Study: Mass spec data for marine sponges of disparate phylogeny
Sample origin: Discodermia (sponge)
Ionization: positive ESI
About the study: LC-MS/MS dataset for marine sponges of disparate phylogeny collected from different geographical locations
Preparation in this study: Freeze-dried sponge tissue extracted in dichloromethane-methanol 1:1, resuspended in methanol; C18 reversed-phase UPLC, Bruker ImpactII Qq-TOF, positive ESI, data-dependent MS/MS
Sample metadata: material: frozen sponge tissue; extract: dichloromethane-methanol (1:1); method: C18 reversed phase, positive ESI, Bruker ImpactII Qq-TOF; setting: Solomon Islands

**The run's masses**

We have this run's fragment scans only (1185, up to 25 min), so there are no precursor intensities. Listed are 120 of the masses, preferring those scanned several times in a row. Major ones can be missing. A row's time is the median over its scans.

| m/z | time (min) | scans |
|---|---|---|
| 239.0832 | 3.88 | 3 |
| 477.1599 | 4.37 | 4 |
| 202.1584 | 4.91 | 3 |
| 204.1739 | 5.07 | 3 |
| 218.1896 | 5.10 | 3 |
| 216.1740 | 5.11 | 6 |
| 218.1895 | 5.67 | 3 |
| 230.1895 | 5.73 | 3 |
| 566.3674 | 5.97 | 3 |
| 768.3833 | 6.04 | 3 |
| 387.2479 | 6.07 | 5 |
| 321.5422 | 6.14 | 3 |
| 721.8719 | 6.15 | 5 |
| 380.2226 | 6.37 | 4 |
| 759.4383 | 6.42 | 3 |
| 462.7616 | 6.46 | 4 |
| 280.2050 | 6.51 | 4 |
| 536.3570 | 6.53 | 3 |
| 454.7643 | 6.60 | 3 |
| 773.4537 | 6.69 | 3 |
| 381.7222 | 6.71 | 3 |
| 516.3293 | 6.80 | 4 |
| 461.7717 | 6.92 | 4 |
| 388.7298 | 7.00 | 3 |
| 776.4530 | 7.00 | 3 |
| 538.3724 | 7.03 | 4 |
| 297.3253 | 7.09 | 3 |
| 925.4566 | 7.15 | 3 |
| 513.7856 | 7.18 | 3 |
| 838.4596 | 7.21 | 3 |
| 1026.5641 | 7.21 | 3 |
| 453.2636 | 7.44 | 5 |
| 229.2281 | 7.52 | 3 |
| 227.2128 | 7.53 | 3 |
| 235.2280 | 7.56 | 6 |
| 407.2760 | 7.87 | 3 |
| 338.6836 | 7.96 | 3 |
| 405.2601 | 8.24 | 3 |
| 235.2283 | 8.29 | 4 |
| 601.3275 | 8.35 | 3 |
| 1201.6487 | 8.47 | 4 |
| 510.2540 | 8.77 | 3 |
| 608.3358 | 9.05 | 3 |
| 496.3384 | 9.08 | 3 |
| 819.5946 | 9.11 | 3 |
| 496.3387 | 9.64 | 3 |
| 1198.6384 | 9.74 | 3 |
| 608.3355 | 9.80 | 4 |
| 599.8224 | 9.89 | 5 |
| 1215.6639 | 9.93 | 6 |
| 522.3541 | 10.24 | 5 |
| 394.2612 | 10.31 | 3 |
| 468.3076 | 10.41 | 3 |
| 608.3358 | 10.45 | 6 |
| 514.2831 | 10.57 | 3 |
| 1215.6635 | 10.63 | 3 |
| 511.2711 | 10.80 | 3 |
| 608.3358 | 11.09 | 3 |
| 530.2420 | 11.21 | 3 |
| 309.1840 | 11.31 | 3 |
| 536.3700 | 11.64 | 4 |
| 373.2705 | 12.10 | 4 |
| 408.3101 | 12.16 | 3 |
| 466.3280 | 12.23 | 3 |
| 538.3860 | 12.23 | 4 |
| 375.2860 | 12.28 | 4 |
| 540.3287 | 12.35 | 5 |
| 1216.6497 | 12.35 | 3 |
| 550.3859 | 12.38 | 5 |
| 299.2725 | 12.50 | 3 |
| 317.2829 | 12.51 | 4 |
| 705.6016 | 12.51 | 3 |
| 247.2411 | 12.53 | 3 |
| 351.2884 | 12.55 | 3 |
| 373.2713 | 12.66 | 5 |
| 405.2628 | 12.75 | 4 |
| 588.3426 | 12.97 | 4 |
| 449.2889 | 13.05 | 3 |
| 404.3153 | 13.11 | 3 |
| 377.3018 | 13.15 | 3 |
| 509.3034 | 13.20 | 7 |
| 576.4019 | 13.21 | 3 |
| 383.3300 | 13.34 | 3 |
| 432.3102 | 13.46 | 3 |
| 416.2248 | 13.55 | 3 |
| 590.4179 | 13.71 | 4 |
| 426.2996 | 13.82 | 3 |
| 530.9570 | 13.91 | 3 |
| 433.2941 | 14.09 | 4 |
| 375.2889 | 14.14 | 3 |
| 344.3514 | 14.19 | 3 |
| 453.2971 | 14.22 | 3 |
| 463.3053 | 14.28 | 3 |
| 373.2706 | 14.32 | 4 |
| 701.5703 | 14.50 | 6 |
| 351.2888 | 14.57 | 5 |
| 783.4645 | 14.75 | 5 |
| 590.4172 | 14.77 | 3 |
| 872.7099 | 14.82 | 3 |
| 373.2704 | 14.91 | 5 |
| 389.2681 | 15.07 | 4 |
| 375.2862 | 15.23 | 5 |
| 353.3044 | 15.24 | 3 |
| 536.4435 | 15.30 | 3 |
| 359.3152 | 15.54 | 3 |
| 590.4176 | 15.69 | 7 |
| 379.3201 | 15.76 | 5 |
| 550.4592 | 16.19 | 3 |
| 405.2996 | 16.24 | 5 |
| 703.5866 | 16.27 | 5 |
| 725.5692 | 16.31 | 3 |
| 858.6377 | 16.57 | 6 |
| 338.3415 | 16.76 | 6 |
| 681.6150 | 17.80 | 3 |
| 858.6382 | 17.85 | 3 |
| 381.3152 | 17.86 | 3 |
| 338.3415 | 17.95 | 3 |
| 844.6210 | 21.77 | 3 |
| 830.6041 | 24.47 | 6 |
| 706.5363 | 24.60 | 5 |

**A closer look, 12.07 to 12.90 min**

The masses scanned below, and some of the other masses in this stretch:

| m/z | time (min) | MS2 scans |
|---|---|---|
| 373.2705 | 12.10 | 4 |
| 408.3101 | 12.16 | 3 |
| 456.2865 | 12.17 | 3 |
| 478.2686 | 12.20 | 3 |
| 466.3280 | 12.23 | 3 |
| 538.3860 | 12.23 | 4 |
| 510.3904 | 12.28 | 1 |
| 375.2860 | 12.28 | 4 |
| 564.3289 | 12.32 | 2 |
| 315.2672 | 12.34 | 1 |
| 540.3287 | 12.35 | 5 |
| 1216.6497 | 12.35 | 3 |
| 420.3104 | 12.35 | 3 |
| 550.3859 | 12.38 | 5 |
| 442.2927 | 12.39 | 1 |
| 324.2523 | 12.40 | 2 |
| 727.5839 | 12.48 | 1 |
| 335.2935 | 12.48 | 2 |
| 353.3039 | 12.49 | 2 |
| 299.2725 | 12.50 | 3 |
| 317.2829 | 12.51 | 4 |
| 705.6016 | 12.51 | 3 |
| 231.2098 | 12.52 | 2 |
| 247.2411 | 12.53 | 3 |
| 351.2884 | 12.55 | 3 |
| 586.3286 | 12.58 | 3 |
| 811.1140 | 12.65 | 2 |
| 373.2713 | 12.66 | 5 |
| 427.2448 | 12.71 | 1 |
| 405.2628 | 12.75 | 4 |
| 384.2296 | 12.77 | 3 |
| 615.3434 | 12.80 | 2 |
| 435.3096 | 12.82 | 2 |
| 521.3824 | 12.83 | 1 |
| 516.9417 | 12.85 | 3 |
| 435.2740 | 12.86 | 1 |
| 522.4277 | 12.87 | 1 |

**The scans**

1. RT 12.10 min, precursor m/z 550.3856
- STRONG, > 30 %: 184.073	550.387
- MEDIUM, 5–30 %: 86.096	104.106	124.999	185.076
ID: Lipid: LPC 20:1 (C28H56NO7P, [M+H]+).
Peak assignments:
m/z 86.096 C5H12N+
m/z 104.106 C5H14NO+
m/z 124.999 C2H6O4P+
m/z 184.073 C5H15NO4P+
m/z 550.387 C28H57NO7P+ precursor

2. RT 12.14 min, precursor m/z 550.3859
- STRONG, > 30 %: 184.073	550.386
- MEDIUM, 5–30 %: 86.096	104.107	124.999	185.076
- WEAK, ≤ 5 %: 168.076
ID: lysophosphatidylcholine; LPC 20:1; C28H56NO7P; [M+H]+.
Peak assignments:
m/z 86.096 C5H12N+
m/z 104.107 C5H14NO+
m/z 124.999 C2H6O4P+
m/z 184.073 C5H15NO4P+
m/z 550.386 C28H57NO7P+ precursor

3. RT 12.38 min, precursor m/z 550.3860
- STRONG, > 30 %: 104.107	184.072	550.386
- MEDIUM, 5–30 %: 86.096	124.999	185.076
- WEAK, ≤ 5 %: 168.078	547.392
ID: LPC 20:1, C28H56NO7P, [M+H]+; lysophosphatidylcholine by its class-specific fragments.
Peak assignments:
m/z 86.096 C5H12N+
m/z 104.107 C5H14NO+
m/z 124.999 C2H6O4P+
m/z 168.078 C5H15NO3P+
m/z 184.072 C5H15NO4P+
m/z 550.386 C28H57NO7P+ precursor

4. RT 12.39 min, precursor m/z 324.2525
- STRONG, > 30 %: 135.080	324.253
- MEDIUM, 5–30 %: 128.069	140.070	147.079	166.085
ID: Ion formula C19H34NO3+; adduct and structure open.
Peak assignments:
m/z 135.080 C9H11O+
m/z 140.070 C7H10NO2+
m/z 147.079 C10H11O+
m/z 166.085 C9H12NO2+
m/z 324.253 C19H34NO3+ precursor

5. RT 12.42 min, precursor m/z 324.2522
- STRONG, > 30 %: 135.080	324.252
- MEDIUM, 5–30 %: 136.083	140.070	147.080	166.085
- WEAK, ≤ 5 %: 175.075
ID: Ion formula C19H34NO3+; adduct and structure open.
Peak assignments:
m/z 135.080 C9H11O+
m/z 140.070 C7H10NO2+
m/z 147.080 C10H11O+
m/z 166.085 C9H12NO2+
m/z 175.075 C11H11O2+
m/z 324.252 C19H34NO3+ precursor

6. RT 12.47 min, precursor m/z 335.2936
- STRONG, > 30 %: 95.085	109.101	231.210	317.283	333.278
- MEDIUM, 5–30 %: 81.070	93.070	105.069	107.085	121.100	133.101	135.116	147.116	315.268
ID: Ion C22H39O2+, likely [M+H]+ of C22H38O2; structure open.
Peak assignments:
m/z 81.070 C6H9+
m/z 93.070 C7H9+
m/z 95.085 C7H11+
m/z 105.069 C8H9+
m/z 107.085 C8H11+
m/z 109.101 C8H13+
m/z 121.100 C9H13+
m/z 133.101 C10H13+
m/z 135.116 C10H15+
m/z 147.116 C11H15+
m/z 231.210 C17H27+
m/z 317.283 C22H37O+ (loss of H2O)

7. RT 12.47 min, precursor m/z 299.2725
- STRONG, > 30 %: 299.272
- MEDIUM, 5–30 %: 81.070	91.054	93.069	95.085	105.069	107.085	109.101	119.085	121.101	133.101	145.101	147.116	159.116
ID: Appears at about the same time as scan 6, and the two masses fit one molecule, C22H38O2, as [M+H]+ there and [M+H-2H2O]+ here. That would make the ion C22H35+.
Peak assignments:
m/z 81.070 C6H9+
m/z 91.054 C7H7+
m/z 93.069 C7H9+
m/z 95.085 C7H11+
m/z 105.069 C8H9+
m/z 107.085 C8H11+
m/z 109.101 C8H13+
m/z 119.085 C9H11+
m/z 121.101 C9H13+
m/z 133.101 C10H13+
m/z 145.101 C11H13+
m/z 147.116 C11H15+
m/z 159.116 C12H15+
m/z 299.272 C22H35+ precursor

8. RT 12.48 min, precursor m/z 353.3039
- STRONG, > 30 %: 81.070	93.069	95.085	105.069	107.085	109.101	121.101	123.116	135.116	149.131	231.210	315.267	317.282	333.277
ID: C22H41O3+ fits the precursor's mass; [M+H]+ of C22H40O3. Structure not assigned.
Peak assignments:
m/z 81.070 C6H9+
m/z 93.069 C7H9+
m/z 95.085 C7H11+
m/z 105.069 C8H9+
m/z 107.085 C8H11+
m/z 109.101 C8H13+
m/z 121.101 C9H13+
m/z 123.116 C9H15+
m/z 135.116 C10H15+
m/z 149.131 C11H17+
m/z 317.282 C22H37O+ (loss of 2 H2O)

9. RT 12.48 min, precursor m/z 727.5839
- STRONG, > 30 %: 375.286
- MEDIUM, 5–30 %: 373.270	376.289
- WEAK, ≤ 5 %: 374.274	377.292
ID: Comes out with scan 8, and together they fit one molecule, C22H40O3, as [M+H]+ there and [2M+Na]+ here. That would make the ion C44H80NaO6+.
Peak assignments:
m/z 373.270 C22H38NaO3+
m/z 375.286 C22H40NaO3+

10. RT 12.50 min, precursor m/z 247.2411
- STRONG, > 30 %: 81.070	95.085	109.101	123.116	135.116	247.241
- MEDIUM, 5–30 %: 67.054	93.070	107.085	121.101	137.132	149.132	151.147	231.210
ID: Ion formula C18H31+; adduct and structure open.
Peak assignments:
m/z 67.054 C5H7+
m/z 81.070 C6H9+
m/z 93.070 C7H9+
m/z 95.085 C7H11+
m/z 107.085 C8H11+
m/z 109.101 C8H13+
m/z 121.101 C9H13+
m/z 123.116 C9H15+
m/z 135.116 C10H15+
m/z 137.132 C10H17+
m/z 149.132 C11H17+ (loss of C7H14)
m/z 151.147 C11H19+ (loss of C7H12)
m/z 231.210 C17H27+ (loss of CH4)
m/z 247.241 C18H31+ precursor

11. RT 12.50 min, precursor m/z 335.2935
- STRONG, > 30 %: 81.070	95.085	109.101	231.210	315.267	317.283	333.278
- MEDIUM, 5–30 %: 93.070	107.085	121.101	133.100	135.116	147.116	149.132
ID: Comes out with scan 8, and the two masses fit one molecule, C22H40O3, as [M+H]+ there and [M+H-H2O]+ here. So this ion is probably C22H39O2+.
Peak assignments:
m/z 81.070 C6H9+
m/z 93.070 C7H9+
m/z 95.085 C7H11+
m/z 107.085 C8H11+
m/z 109.101 C8H13+
m/z 121.101 C9H13+
m/z 133.100 C10H13+
m/z 135.116 C10H15+
m/z 147.116 C11H15+
m/z 149.132 C11H17+
m/z 231.210 C17H27+
m/z 317.283 C22H37O+ (loss of H2O)

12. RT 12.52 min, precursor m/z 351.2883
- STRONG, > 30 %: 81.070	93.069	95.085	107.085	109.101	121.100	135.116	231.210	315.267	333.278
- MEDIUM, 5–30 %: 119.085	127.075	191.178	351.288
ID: Ion formula C22H39O3+; adduct and structure open.
Peak assignments:
m/z 81.070 C6H9+
m/z 93.069 C7H9+
m/z 95.085 C7H11+
m/z 107.085 C8H11+
m/z 109.101 C8H13+
m/z 119.085 C9H11+
m/z 121.100 C9H13+
m/z 127.075 C7H11O2+
m/z 135.116 C10H15+
m/z 191.178 C14H23+
m/z 231.210 C17H27+
m/z 315.267 C22H35O+ (loss of 2 H2O)
m/z 333.278 C22H37O2+ (loss of H2O)
m/z 351.288 C22H39O3+ precursor

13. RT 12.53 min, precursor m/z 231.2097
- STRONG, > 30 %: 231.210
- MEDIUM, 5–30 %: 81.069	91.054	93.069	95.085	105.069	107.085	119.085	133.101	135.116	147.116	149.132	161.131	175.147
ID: Ion formula C17H27+; adduct and structure open.
Peak assignments:
m/z 81.069 C6H9+
m/z 91.054 C7H7+
m/z 93.069 C7H9+
m/z 95.085 C7H11+
m/z 105.069 C8H9+
m/z 107.085 C8H11+
m/z 119.085 C9H11+
m/z 133.101 C10H13+ (loss of C7H14)
m/z 135.116 C10H15+ (loss of C7H12)
m/z 147.116 C11H15+ (loss of C6H12)
m/z 149.132 C11H17+ (loss of C6H10)
m/z 161.131 C12H17+ (loss of C5H10)
m/z 175.147 C13H19+ (loss of C4H8)
m/z 231.210 C17H27+ precursor

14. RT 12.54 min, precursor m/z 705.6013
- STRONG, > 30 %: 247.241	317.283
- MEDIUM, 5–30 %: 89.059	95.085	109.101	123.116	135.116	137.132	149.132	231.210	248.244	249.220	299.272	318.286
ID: Ion formula C44H81O6+; adduct and structure open.
Peak assignments:
m/z 95.085 C7H11+
m/z 109.101 C8H13+
m/z 123.116 C9H15+
m/z 135.116 C10H15+
m/z 137.132 C10H17+
m/z 149.132 C11H17+
m/z 231.210 C17H27+
m/z 247.241 C18H31+
m/z 249.220 C17H29O+
m/z 299.272 C22H35+
m/z 317.283 C22H37O+

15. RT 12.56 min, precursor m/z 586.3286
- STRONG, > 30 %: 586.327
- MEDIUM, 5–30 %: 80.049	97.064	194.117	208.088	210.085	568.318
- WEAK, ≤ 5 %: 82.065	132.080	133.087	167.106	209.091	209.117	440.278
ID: Neutral losses: H2O to 568.318. Fragments with one fitting formula: 132.080 C9H10N+, 97.064 C6H9O+, 82.065 C5H8N+, 80.049 C5H6N+.

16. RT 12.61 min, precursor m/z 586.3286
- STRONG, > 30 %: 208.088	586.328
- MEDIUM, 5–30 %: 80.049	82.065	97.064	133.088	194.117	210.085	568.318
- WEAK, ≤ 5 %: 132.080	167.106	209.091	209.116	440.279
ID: Neutral losses: H2O to 568.318. Fragments with one fitting formula: 132.080 C9H10N+, 97.064 C6H9O+, 82.065 C5H8N+, 80.049 C5H6N+.

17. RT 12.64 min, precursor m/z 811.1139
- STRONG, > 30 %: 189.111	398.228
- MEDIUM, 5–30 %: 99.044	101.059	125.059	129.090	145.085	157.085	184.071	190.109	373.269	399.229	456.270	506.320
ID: Fragments with one fitting formula: 145.085 C7H13O3+, 129.090 C7H13O2+, 101.059 C5H9O2+, 99.044 C5H7O2+.

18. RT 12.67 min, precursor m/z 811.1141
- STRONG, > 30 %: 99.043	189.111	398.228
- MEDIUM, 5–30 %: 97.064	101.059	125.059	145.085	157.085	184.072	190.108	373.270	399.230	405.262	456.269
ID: Fragments with one fitting formula: 157.085 C8H13O3+, 125.059 C7H9O2+, 101.059 C5H9O2+, 99.043 C5H7O2+, 97.064 C6H9O+.

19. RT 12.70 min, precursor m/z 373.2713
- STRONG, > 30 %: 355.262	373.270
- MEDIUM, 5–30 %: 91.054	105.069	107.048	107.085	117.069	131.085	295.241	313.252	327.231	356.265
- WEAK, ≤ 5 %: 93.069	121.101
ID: Tentative composition C22H38NaO3+. This scan alone may not settle the call.
Peak assignments:
m/z 91.054 C7H7+
m/z 93.069 C7H9+
m/z 105.069 C8H9+
m/z 107.048 C7H7O+
m/z 107.085 C8H11+
m/z 117.069 C9H9+
m/z 121.101 C9H13+
m/z 131.085 C10H11+
m/z 295.241 C22H31+
m/z 313.252 C22H33O+
m/z 373.270 C22H38NaO3+ precursor

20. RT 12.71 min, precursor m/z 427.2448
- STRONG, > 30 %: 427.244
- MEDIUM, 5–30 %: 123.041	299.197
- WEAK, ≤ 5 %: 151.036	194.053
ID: Ion formula C24H36NaO5+; adduct and structure open.
Peak assignments:
m/z 123.041 C5H8NaO2+
m/z 151.036 C6H8NaO3+
m/z 299.197 C18H28NaO2+
m/z 427.244 C24H36NaO5+ precursor

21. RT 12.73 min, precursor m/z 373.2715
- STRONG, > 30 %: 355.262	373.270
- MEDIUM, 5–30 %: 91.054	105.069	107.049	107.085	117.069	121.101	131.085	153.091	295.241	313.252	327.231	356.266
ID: Tentative composition C22H38NaO3+. This scan alone may not settle the call.
Peak assignments:
m/z 91.054 C7H7+
m/z 105.069 C8H9+
m/z 107.049 C7H7O+
m/z 107.085 C8H11+
m/z 117.069 C9H9+
m/z 121.101 C9H13+
m/z 131.085 C10H11+
m/z 153.091 C9H13O2+
m/z 295.241 C22H31+
m/z 313.252 C22H33O+
m/z 373.270 C22H38NaO3+ precursor

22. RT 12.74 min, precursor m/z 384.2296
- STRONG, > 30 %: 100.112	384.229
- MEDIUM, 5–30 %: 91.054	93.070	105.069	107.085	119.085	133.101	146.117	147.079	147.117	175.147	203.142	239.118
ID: Fragments with one fitting formula: 147.117 C11H15+, 133.101 C10H13+, 119.085 C9H11+, 107.085 C8H11+, 105.069 C8H9+, 100.112 C6H14N+, 93.070 C7H9+, 91.054 C7H7+. Often a marker: 91.054 (benzyl or tropylium); isomers are possible. Tentative formulas, best first: C20H35NO4P+, score 0.09.

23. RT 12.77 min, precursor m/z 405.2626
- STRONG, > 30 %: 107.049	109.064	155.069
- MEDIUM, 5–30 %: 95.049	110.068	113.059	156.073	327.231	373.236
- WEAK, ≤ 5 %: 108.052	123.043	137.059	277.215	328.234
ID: Ion C24H37O5+, likely [M+H]+ of C24H36O5; structure open.
Structure candidates for C24H36O5 [M+H]+, most likely first:
0.13 plakortolide S, CC1(CCCCCCCCCCc2ccc(O)cc2)CC2(C)OC(=O)CC2OO1
0.87 not listed
Peak assignments:
m/z 95.049 C6H7O+
m/z 107.049 C7H7O+
m/z 109.064 C7H9O+
m/z 113.059 C6H9O2+
m/z 123.043 C7H7O2+
m/z 155.069 C8H11O3+
m/z 327.231 C22H31O2+ (loss of C2H6O3)
m/z 373.236 C23H33O4+ (loss of CH4O)

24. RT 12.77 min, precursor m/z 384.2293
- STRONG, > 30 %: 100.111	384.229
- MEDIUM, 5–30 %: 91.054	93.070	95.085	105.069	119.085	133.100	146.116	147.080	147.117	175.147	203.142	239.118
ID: Fragments with one fitting formula: 147.117 C11H15+, 133.100 C10H13+, 119.085 C9H11+, 105.069 C8H9+, 100.111 C6H14N+, 95.085 C7H11+, 93.070 C7H9+, 91.054 C7H7+. Often a marker: 91.054 (benzyl or tropylium); isomers are possible. Tentative formulas, best first: C20H35NO4P+, score 0.19.

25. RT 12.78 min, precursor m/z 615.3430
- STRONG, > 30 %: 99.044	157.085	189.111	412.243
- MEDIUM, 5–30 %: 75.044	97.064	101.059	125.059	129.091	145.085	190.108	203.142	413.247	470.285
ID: Fragments with one fitting formula: 157.085 C8H13O3+, 145.085 C7H13O3+, 129.091 C7H13O2+, 125.059 C7H9O2+, 101.059 C5H9O2+, 99.044 C5H7O2+, 97.064 C6H9O+, 75.044 C3H7O2+.

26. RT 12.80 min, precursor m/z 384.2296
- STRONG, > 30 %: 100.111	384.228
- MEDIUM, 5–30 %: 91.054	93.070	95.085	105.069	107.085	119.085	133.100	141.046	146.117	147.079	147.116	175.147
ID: Fragments with one fitting formula: 147.116 C11H15+, 146.117 C7H16NO2+, 133.100 C10H13+, 119.085 C9H11+, 107.085 C8H11+, 105.069 C8H9+, 100.111 C6H14N+, 95.085 C7H11+, 93.070 C7H9+, 91.054 C7H7+. Often a marker: 91.054 (benzyl or tropylium); isomers are possible. Tentative formulas, best first: C20H35NO4P+, score 0.08.

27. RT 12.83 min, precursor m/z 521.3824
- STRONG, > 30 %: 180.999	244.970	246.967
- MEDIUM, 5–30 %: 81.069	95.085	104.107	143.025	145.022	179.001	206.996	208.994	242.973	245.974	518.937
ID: Tentative composition C31H53O6+. Much of the strong signal is not assigned to this ion.

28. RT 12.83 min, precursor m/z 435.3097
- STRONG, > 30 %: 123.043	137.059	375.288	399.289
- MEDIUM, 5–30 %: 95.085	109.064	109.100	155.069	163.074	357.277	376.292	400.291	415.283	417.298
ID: Ion formula C26H43O5+; adduct and structure open.
Peak assignments:
m/z 95.085 C7H11+
m/z 109.064 C7H9O+
m/z 109.100 C8H13+
m/z 123.043 C7H7O2+
m/z 137.059 C8H9O2+
m/z 155.069 C8H11O3+
m/z 163.074 C10H11O2+
m/z 357.277 C24H37O2+ (loss of C2H6O3)
m/z 375.288 C24H39O3+ (loss of C2H4O2)
m/z 399.289 C26H39O3+ (loss of 2 H2O)
m/z 417.298 C26H41O4+ (loss of H2O)

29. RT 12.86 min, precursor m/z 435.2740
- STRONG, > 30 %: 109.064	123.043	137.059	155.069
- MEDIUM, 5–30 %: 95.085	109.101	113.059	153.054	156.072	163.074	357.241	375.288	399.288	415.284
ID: Tentative composition C25H39O6+.
Peak assignments:
m/z 95.085 C7H11+
m/z 109.064 C7H9O+
m/z 109.101 C8H13+
m/z 113.059 C6H9O2+
m/z 123.043 C7H7O2+
m/z 137.059 C8H9O2+
m/z 153.054 C8H9O3+
m/z 155.069 C8H11O3+
m/z 163.074 C10H11O2+
m/z 357.241 C23H33O3+ (loss of C2H6O3)

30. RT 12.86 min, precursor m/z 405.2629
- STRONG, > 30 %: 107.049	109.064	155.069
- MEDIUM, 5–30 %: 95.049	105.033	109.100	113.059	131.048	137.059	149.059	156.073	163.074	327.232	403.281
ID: Ion C24H37O5+, likely [M+H]+ of C24H36O5; structure open.
Structure candidates for C24H36O5 [M+H]+, most likely first:
0.13 plakortolide S, CC1(CCCCCCCCCCc2ccc(O)cc2)CC2(C)OC(=O)CC2OO1
0.87 not listed
Peak assignments:
m/z 95.049 C6H7O+
m/z 105.033 C7H5O+
m/z 107.049 C7H7O+
m/z 109.064 C7H9O+
m/z 109.100 C8H13+
m/z 113.059 C6H9O2+
m/z 131.048 C9H7O+
m/z 137.059 C8H9O2+
m/z 149.059 C9H9O2+
m/z 155.069 C8H11O3+
m/z 163.074 C10H11O2+
m/z 327.232 C22H31O2+ (loss of C2H6O3)

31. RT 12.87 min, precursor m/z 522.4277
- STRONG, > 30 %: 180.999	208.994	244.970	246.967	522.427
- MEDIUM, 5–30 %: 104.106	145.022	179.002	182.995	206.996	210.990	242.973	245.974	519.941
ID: Fragments with one fitting formula: 104.106 C5H14NO+. Often a marker: 104.106 (choline); isomers are possible.

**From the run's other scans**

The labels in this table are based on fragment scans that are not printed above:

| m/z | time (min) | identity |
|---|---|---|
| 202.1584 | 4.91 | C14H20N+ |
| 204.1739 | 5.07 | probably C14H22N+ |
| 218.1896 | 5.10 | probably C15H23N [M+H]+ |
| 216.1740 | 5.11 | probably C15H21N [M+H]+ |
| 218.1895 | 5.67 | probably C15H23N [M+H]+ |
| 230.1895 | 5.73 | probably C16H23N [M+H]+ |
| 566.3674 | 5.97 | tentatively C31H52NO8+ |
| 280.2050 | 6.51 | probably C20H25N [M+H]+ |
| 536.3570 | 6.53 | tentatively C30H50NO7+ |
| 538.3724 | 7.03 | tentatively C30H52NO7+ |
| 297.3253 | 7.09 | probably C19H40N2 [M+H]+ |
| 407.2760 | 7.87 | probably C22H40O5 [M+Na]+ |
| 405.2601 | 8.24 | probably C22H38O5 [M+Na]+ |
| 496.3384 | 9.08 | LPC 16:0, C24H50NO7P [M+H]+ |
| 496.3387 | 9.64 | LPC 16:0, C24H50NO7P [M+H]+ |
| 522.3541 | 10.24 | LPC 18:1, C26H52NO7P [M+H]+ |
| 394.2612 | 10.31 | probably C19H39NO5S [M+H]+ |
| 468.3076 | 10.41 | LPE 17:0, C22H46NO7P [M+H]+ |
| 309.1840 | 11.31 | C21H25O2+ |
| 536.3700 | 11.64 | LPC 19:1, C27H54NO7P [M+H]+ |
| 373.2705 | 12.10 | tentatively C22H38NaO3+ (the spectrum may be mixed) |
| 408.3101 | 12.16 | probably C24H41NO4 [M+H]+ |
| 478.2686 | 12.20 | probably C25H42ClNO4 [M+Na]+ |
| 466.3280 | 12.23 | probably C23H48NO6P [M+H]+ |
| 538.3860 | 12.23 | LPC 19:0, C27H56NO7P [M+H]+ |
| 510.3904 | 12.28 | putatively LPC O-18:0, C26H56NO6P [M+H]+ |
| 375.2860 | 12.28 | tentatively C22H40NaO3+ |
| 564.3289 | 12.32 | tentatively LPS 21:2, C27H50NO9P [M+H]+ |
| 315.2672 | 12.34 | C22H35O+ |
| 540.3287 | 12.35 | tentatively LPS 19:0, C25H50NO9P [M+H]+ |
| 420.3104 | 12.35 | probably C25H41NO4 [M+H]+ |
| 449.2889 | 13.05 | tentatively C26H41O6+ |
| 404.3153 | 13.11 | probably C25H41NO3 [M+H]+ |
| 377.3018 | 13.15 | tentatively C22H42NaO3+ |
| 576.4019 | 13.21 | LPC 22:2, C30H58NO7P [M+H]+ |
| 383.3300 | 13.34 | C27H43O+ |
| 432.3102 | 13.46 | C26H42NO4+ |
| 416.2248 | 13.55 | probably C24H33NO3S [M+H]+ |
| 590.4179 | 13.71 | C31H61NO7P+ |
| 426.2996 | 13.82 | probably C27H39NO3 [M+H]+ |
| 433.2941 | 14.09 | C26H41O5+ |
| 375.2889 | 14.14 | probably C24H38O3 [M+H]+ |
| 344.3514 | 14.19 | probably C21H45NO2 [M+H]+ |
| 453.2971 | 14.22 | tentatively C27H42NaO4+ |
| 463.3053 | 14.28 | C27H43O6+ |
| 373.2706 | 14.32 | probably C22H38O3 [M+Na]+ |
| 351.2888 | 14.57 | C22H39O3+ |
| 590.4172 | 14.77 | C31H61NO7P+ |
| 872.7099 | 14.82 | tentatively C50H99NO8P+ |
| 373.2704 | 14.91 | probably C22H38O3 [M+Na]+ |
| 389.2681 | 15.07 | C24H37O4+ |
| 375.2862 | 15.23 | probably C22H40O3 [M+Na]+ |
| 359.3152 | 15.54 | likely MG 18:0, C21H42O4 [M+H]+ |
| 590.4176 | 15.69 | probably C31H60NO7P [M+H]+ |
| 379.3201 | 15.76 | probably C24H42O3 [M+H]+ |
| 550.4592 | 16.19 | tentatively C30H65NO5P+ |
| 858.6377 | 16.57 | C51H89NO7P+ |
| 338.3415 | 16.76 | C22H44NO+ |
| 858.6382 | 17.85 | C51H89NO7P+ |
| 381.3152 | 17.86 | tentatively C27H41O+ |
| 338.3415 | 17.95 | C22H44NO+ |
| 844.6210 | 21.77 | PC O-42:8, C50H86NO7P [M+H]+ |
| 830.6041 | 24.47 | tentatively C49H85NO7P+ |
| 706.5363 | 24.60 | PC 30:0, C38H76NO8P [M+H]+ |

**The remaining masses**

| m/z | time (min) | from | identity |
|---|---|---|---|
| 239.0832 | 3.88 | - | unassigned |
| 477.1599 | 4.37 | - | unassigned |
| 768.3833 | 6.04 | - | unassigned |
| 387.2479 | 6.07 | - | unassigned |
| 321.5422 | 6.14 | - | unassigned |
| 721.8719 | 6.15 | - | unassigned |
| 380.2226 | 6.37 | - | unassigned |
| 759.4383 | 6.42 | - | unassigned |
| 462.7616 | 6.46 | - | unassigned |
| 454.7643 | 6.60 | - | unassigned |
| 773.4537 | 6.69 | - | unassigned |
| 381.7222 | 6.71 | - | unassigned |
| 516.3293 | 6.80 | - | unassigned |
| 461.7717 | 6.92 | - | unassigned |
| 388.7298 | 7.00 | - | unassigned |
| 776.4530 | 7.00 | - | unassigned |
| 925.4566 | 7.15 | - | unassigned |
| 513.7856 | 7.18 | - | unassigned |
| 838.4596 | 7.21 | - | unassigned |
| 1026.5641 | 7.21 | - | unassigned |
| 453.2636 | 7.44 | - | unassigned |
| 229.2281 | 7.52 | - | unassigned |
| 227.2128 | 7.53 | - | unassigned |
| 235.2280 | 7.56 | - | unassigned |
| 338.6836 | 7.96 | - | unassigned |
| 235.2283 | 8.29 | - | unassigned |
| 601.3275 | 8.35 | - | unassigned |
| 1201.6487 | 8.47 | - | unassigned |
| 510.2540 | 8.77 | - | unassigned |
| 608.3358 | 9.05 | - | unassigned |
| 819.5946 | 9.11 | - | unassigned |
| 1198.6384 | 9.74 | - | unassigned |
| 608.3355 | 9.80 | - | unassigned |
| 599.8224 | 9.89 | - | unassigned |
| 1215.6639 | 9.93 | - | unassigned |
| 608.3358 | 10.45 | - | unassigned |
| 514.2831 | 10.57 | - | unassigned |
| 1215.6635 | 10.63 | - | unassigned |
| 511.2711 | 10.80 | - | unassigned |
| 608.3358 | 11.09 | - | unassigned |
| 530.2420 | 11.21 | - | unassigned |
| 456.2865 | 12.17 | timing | probably [M+H]+ of the molecule that gives 478.2686 (C25H42ClNO4) |
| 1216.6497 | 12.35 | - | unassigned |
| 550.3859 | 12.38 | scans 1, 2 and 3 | LPC 20:1, C28H56NO7P [M+H]+ |
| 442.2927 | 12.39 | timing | probably [M+Na]+ of the molecule that gives 420.3104 (C25H41NO4) |
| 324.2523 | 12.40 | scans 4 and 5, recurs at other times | C19H34NO3+ (perhaps background, or a peak's tail) |
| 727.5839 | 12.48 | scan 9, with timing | probably [2M+Na]+ of the molecule that gives 353.3039 (C22H40O3) |
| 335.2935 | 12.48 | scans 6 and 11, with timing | probably [M+H-H2O]+ of the molecule that gives 353.3039 (C22H40O3) |
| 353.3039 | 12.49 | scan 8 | probably C22H40O3 [M+H]+ |
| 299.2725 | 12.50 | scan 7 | tentatively C22H35+ |
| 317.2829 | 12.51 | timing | probably [M+H-2H2O]+ of the molecule that gives 353.3039 (C22H40O3) |
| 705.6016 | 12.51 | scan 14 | C44H81O6+ |
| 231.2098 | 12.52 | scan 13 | C17H27+ |
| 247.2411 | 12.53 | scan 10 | C18H31+ |
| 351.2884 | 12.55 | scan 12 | C22H39O3+ |
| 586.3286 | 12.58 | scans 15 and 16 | unassigned |
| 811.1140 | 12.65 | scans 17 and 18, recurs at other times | unassigned (perhaps background, or a peak's tail) |
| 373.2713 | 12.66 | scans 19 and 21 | tentatively C22H38NaO3+ |
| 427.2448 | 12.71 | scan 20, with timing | probably [M+Na]+ of the molecule that gives 405.2628 (C24H36O5) |
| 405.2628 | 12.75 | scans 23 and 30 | probably C24H36O5 [M+H]+ |
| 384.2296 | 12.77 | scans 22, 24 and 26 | unassigned |
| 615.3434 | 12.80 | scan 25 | unassigned |
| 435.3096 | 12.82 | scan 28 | C26H43O5+ |
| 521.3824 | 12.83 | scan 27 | tentatively C31H53O6+ (the spectrum may be mixed) |
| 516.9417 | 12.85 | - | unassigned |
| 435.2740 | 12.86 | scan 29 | tentatively C25H39O6+ |
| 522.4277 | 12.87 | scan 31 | unassigned |
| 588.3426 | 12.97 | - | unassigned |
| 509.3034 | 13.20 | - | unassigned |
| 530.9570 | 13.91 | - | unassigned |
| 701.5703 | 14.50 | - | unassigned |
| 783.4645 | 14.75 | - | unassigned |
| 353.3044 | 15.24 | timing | probably [M+H]+ of the molecule that gives 375.2862 (C22H40O3) |
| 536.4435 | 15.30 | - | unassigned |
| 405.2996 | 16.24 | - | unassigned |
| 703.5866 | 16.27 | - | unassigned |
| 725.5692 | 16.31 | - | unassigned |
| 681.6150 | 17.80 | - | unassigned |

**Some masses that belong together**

- At 12.20 min, 2 masses probably come from one molecule, C25H42ClNO4: 478.2686 [M+Na]+ and 456.2865 [M+H]+.
- At 12.35 min, 2 masses probably come from one molecule, C25H41NO4: 420.3104 [M+H]+ and 442.2927 [M+Na]+.
- At 12.49 min, 4 masses probably come from one molecule, C22H40O3: 353.3039 [M+H]+, 335.2935 [M+H-H2O]+, 317.2829 [M+H-2H2O]+ and 727.5839 [2M+Na]+.
- At 12.75 min, 2 masses probably come from one molecule, C24H36O5: 405.2628 [M+H]+ and 427.2448 [M+Na]+.
- At 15.23 min, 2 masses probably come from one molecule, C22H40O3: 375.2862 [M+Na]+ and 353.3044 [M+H]+.